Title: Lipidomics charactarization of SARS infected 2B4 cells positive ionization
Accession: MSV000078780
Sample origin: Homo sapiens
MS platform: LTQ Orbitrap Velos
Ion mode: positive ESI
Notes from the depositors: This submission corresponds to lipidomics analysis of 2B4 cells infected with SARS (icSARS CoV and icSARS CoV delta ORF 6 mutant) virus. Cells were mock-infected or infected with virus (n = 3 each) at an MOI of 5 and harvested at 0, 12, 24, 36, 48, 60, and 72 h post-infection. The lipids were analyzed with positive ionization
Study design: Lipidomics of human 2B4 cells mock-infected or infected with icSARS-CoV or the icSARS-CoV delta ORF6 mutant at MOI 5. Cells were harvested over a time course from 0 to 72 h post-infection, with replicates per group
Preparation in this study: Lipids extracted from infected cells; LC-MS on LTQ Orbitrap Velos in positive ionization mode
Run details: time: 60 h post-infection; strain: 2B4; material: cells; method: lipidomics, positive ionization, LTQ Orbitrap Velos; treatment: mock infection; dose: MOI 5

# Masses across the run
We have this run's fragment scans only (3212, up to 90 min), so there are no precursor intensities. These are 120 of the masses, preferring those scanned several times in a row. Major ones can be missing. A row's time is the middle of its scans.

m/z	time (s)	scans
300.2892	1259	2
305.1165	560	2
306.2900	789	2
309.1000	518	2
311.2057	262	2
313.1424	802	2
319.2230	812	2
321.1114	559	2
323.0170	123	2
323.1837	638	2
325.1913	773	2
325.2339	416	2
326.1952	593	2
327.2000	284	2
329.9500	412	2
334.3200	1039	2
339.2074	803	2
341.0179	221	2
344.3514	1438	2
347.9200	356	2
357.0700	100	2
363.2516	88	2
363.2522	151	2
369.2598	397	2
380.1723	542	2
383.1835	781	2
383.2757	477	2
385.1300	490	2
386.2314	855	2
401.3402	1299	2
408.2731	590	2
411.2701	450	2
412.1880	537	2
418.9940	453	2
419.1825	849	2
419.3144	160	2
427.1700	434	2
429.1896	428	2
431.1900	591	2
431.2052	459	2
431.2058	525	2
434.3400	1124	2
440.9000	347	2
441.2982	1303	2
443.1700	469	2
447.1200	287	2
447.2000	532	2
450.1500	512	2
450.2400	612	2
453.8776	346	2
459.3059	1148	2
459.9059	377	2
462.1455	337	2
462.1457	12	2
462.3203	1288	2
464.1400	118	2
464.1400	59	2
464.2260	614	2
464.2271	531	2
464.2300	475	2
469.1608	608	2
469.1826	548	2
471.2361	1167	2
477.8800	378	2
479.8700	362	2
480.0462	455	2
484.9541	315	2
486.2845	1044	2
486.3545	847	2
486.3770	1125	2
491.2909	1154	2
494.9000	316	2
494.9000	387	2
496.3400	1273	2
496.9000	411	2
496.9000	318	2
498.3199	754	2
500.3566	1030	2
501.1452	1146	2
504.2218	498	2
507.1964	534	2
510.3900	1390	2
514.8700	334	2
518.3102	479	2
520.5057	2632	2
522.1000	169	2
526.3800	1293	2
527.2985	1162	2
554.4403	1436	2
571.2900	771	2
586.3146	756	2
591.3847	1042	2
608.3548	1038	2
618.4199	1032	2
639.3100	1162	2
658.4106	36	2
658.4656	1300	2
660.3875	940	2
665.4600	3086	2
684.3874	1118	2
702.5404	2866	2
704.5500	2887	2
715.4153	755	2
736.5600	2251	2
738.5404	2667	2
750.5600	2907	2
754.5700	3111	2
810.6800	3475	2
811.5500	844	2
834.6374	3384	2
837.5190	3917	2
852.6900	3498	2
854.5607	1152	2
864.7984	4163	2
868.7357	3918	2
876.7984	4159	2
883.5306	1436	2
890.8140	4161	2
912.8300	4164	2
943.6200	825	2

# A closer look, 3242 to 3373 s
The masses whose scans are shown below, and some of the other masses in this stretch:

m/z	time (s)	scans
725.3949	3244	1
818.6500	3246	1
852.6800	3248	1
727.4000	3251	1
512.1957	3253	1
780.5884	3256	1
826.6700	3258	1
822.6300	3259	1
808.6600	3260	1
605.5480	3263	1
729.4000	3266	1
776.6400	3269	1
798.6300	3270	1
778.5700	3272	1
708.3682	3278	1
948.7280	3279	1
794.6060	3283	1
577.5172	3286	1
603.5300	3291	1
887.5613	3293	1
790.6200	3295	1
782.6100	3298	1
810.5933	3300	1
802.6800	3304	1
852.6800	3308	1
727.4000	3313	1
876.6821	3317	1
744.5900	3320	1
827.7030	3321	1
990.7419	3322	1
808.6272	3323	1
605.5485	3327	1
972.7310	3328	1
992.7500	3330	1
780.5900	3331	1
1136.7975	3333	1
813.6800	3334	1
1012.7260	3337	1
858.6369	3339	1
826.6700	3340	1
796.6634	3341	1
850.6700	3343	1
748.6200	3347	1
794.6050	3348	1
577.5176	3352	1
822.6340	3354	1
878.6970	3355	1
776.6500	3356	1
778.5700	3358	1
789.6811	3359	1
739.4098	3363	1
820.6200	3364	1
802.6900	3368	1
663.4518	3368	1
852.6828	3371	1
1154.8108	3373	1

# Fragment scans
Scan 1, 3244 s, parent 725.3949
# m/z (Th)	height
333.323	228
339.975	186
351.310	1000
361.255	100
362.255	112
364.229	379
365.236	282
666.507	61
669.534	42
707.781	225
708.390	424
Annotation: No confident formula. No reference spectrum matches.

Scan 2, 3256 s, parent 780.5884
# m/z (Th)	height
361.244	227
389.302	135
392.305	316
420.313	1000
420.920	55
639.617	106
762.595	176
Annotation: Ion C45H83NO7P+, likely [M+H]+ of C45H82NO7P; structure open. Estimated probability 0.71. Likely class: Glycerophospholipids. A better scan would help confirm this.
Peak formulas, by exact mass: m/z 389.302 C25H41O3+; m/z 420.313 C25H42NO4+

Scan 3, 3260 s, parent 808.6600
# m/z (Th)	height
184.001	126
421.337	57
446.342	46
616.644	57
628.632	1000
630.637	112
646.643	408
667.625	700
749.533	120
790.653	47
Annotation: Probably HexCer 42:3;O2, C48H89NO8, as [M+H]+. A better scan would help confirm this. Estimated probability 0.74.
Peak formulas, by exact mass: m/z 446.342 C24H48NO6+; m/z 616.644 C42H82NO+; m/z 628.632 C43H82NO+; m/z 646.643 C43H84NO2+; m/z 667.625 C42H83O5+; m/z 790.653 C48H88NO7+ loss of H2O

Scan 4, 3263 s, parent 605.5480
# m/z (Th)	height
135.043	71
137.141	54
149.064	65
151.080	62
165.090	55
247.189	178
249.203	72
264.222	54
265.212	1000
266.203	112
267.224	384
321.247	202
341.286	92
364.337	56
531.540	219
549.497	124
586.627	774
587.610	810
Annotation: The ion is C39H73O4+. A better scan would help confirm this. Much of the strong signal is not assigned to this ion.

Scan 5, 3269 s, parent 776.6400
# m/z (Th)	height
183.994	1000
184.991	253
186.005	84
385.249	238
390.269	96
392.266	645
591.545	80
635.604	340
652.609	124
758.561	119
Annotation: Tentative composition C44H91NO7P+. A better scan would help confirm this.

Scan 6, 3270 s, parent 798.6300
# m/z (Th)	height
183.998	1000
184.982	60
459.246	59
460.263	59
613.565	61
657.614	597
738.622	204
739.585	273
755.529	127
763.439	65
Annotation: A weak lead: PE O-39:0, C44H90NO7P, [M+Na]+. Another ion of the same compound would help confirm this. Estimated probability 0.58.
Peak formulas, by exact mass: m/z 183.998 CH8NNaO6P+; m/z 184.982 CH7NaO7P+; m/z 459.246 C21H41NaO7P+; m/z 657.614 C42H82NaO3+

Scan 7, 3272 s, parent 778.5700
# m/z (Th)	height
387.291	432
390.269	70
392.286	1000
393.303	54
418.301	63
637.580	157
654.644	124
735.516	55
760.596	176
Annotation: Tentative composition C45H81NO7P+. Estimated probability 0.89. Likely class: Glycerophospholipids. A better scan would help confirm this.

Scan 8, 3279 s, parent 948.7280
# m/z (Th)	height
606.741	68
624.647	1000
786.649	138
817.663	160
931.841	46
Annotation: A weak lead: Hex2Cer 40:0;O2, C52H101NO13, [M+H]+. A better scan would help confirm this. Estimated probability 0.69.
Peak formulas, by exact mass: m/z 786.649 C45H88NO9+

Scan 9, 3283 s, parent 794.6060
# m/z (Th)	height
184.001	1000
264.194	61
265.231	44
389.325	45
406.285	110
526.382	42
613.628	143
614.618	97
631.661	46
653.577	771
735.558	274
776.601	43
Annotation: Tentative composition C46H85NO7P+. Estimated probability 0.70.
Peak formulas, by exact mass: m/z 264.194 C16H26NO2+; m/z 526.382 C26H57NO7P+; m/z 613.628 C43H81O+; m/z 614.618 C42H80NO+; m/z 776.601 C46H83NO6P+ loss of H2O

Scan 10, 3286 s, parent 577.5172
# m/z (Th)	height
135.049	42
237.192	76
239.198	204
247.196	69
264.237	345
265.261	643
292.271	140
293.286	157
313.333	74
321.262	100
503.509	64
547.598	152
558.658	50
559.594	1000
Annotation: Tentative composition C37H69O4+. A better scan would help confirm this. Much of the strong signal is not assigned to this ion.

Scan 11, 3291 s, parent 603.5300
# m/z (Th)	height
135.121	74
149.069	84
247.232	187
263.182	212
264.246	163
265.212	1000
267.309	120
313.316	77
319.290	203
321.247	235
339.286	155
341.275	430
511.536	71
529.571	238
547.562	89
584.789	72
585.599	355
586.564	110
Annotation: The ion is C39H71O4+. A better scan would help confirm this. Much of the strong signal is not assigned to this ion.

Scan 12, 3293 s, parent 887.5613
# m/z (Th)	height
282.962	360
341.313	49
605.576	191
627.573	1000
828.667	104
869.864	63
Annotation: A weak lead: PI 38:4, C47H83O13P, [M+H]+. A better scan would help confirm this. Estimated probability 0.66.
Peak formulas, by exact mass: m/z 627.573 C42H75O3+

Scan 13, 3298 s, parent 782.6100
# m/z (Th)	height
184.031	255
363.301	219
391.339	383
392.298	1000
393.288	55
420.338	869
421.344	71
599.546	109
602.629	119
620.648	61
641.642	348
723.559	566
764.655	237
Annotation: Tentative composition C45H85NO7P+. A better scan would help confirm this.

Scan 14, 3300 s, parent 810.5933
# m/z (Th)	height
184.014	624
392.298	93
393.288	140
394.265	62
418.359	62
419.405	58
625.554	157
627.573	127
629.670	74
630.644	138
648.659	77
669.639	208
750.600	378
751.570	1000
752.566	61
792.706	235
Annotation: Tentative composition C46H85NO8P+. A better scan would help confirm this. Estimated probability 0.85.
Peak formulas, by exact mass: m/z 625.554 C42H73O3+; m/z 627.573 C42H75O3+; m/z 751.570 C44H80O7P+ loss of C2H5NO

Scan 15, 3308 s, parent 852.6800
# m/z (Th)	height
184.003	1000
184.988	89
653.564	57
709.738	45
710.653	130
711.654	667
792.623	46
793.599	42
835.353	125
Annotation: Tentative composition C50H95NO7P+.
Peak formulas, by exact mass: m/z 710.653 C44H89NO3P+; m/z 792.623 C47H87NO6P+ loss of C3H8O

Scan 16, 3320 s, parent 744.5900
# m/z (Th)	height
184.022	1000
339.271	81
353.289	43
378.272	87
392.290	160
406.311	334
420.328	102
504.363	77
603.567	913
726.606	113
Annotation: Tentative composition C42H83NO7P+. A better scan would help confirm this. Estimated probability 0.65.
Peak formulas, by exact mass: m/z 339.271 C24H35O+; m/z 378.272 C19H41NO4P+; m/z 603.567 C40H75O3+

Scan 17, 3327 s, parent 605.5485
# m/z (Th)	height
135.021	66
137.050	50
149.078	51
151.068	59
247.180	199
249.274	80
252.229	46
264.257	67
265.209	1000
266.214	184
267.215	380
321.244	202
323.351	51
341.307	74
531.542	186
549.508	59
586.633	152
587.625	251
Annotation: Tentative composition C39H73O4+. A better scan would help confirm this.

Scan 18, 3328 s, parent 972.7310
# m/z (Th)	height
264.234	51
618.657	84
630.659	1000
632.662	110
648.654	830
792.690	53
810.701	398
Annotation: Ion C54H102NO13+, likely [M+H]+ of C54H101NO13; structure open. A better scan would help confirm this. Estimated probability 0.85.
Peak formulas, by exact mass: m/z 264.234 C17H30NO+; m/z 618.657 C42H84NO+; m/z 630.659 C43H84NO+; m/z 810.701 C52H92NO5+

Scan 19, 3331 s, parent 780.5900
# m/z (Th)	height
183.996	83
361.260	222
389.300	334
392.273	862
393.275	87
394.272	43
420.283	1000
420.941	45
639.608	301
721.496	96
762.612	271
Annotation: Tentative composition C45H83NO7P+. A better scan would help confirm this. Estimated probability 0.81.
Peak formulas, by exact mass: m/z 639.608 C44H79O2+

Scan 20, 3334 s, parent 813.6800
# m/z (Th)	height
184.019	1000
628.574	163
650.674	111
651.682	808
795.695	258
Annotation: Tentative composition C47H94N2O6P+. A better scan would help confirm this.

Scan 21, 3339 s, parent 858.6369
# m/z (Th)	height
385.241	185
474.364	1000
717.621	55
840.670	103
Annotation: A weak lead: PE O-46:8, C51H88NO7P, [M+H]+. A better scan would help confirm this. Estimated probability 0.84.
Peak formulas, by exact mass: m/z 474.364 C26H53NO4P+; m/z 717.621 C49H81O3+

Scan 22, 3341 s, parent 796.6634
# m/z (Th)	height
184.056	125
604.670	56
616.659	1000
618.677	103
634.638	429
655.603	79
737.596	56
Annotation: The ion is C47H90NO8+. A better scan would help confirm this.

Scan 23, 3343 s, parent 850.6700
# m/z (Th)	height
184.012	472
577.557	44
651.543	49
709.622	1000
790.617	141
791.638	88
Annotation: Tentative composition C50H93NO7P+. A better scan would help confirm this. Estimated probability 0.72.
Peak formulas, by exact mass: m/z 577.557 C38H73O3+; m/z 651.543 C40H76O4P+; m/z 709.622 C44H86O4P+; m/z 790.617 C47H85NO6P+ loss of C3H8O; m/z 791.638 C48H88O6P+ loss of C2H5NO

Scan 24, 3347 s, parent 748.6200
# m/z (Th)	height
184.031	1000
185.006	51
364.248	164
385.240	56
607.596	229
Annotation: Tentative composition C42H87NO7P+. A better scan would help confirm this.

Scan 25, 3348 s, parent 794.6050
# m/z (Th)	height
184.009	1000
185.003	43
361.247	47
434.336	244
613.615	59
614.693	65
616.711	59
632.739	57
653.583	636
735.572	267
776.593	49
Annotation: Tentative composition C46H85NO7P+. Estimated probability 0.77. Likely class: Glycerophospholipids. A better scan would help confirm this.
Peak formulas, by exact mass: m/z 361.247 C19H38O4P+; m/z 613.615 C39H81O4+; m/z 653.583 C44H77O3+; m/z 735.572 C44H80O6P+ loss of C2H5NO; m/z 776.593 C46H83NO6P+ loss of H2O

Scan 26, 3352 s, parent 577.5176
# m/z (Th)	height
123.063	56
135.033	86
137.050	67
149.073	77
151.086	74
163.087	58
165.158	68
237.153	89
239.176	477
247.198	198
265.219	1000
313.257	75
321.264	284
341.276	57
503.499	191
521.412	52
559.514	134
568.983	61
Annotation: Tentative composition C37H69O4+. A better scan would help confirm this.

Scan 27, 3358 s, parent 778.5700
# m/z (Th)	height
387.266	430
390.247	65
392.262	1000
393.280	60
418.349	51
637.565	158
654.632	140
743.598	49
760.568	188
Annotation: Tentative composition C45H81NO7P+. A better scan would help confirm this.

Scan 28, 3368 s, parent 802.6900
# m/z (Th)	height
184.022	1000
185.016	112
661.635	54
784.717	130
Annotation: Tentative composition C50H92NO6+. A better scan would help confirm this. Estimated probability 0.69.
Peak formulas, by exact mass: m/z 184.022 C7H6NO5+

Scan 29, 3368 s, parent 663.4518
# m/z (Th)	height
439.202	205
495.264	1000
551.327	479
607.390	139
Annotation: Level 2: Tris(2,4-di-tert-butylphenyl)phosphate | C42H63O4P | [M+H]+ | C(C)(C)(C)c1cc(C(C)(C)C)ccc1OP(=O)(Oc1ccc(C(C)(C)C)cc1C(C)(C)C)Oc1ccc(C(C)(C)C)cc1C(C)(C)C. Belongs to Organic phosphoric acids and derivatives.
Peak formulas, by exact mass: m/z 439.202 C26H32O4P+; m/z 495.264 C30H40O4P+; m/z 551.327 C34H48O4P+; m/z 607.390 C38H56O4P+ loss of C4H8

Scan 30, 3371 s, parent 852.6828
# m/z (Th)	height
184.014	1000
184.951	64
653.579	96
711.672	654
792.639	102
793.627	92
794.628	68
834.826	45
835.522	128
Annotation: Tentative composition C50H95NO7P+. A better scan would help confirm this. Estimated probability 0.70.
Peak formulas, by exact mass: m/z 184.014 C7H7NO3P+; m/z 653.579 C44H77O3+; m/z 711.672 C45H92O3P+

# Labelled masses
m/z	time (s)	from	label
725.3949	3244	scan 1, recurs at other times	unassigned (perhaps background, or a peak's tail)
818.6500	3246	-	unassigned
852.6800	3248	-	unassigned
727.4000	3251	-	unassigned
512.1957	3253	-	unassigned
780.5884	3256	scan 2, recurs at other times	probably C45H82NO7P [M+H]+ (perhaps background, or a peak's tail)
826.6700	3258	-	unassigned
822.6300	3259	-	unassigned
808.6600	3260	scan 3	likely HexCer 42:3;O2, C48H89NO8 [M+H]+
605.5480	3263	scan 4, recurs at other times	probably C39H73O4+ (the spectrum may be mixed) (perhaps background, or a peak's tail)
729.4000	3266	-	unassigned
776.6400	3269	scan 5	tentatively C44H91NO7P+
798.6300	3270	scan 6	tentatively PE O-39:0, C44H90NO7P [M+Na]+
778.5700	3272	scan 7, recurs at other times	tentatively C45H81NO7P+ (perhaps background, or a peak's tail)
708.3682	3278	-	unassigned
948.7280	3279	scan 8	tentatively Hex2Cer 40:0;O2, C52H101NO13 [M+H]+
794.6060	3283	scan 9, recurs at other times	tentatively C46H85NO7P+ (perhaps background, or a peak's tail)
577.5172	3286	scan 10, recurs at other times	tentatively C37H69O4+ (the spectrum may be mixed) (perhaps background, or a peak's tail)
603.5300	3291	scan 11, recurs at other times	probably C39H71O4+ (the spectrum may be mixed) (perhaps background, or a peak's tail)
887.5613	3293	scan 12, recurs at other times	tentatively PI 38:4, C47H83O13P [M+H]+ (perhaps background, or a peak's tail)
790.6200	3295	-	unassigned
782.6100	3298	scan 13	tentatively C45H85NO7P+
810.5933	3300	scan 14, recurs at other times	tentatively C46H85NO8P+ (perhaps background, or a peak's tail)
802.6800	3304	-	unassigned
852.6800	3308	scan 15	tentatively C50H95NO7P+
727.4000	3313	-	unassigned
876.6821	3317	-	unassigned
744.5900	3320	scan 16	tentatively C42H83NO7P+
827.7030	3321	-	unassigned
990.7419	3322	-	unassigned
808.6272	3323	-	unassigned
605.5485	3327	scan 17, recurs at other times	tentatively C39H73O4+ (perhaps background, or a peak's tail)
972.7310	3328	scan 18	probably C54H101NO13 [M+H]+
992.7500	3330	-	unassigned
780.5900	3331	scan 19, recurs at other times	tentatively C45H83NO7P+ (perhaps background, or a peak's tail)
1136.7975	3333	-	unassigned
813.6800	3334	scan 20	tentatively C47H94N2O6P+
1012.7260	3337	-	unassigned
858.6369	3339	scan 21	tentatively PE O-46:8, C51H88NO7P [M+H]+
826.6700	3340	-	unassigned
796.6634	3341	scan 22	probably C47H90NO8+
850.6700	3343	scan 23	tentatively C50H93NO7P+
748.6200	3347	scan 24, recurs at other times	tentatively C42H87NO7P+ (perhaps background, or a peak's tail)
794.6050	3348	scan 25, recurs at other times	tentatively C46H85NO7P+ (perhaps background, or a peak's tail)
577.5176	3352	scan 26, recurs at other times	tentatively C37H69O4+ (perhaps background, or a peak's tail)
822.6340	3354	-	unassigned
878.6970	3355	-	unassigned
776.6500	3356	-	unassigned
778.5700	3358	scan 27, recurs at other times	tentatively C45H81NO7P+ (perhaps background, or a peak's tail)
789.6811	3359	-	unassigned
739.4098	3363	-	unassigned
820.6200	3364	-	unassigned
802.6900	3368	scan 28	tentatively C50H92NO6+
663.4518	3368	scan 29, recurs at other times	putatively Tris(2,4-di-tert-butylphenyl)phosphate, C42H63O4P [M+H]+, usually a lab contaminant (perhaps background, or a peak's tail)
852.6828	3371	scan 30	tentatively C50H95NO7P+
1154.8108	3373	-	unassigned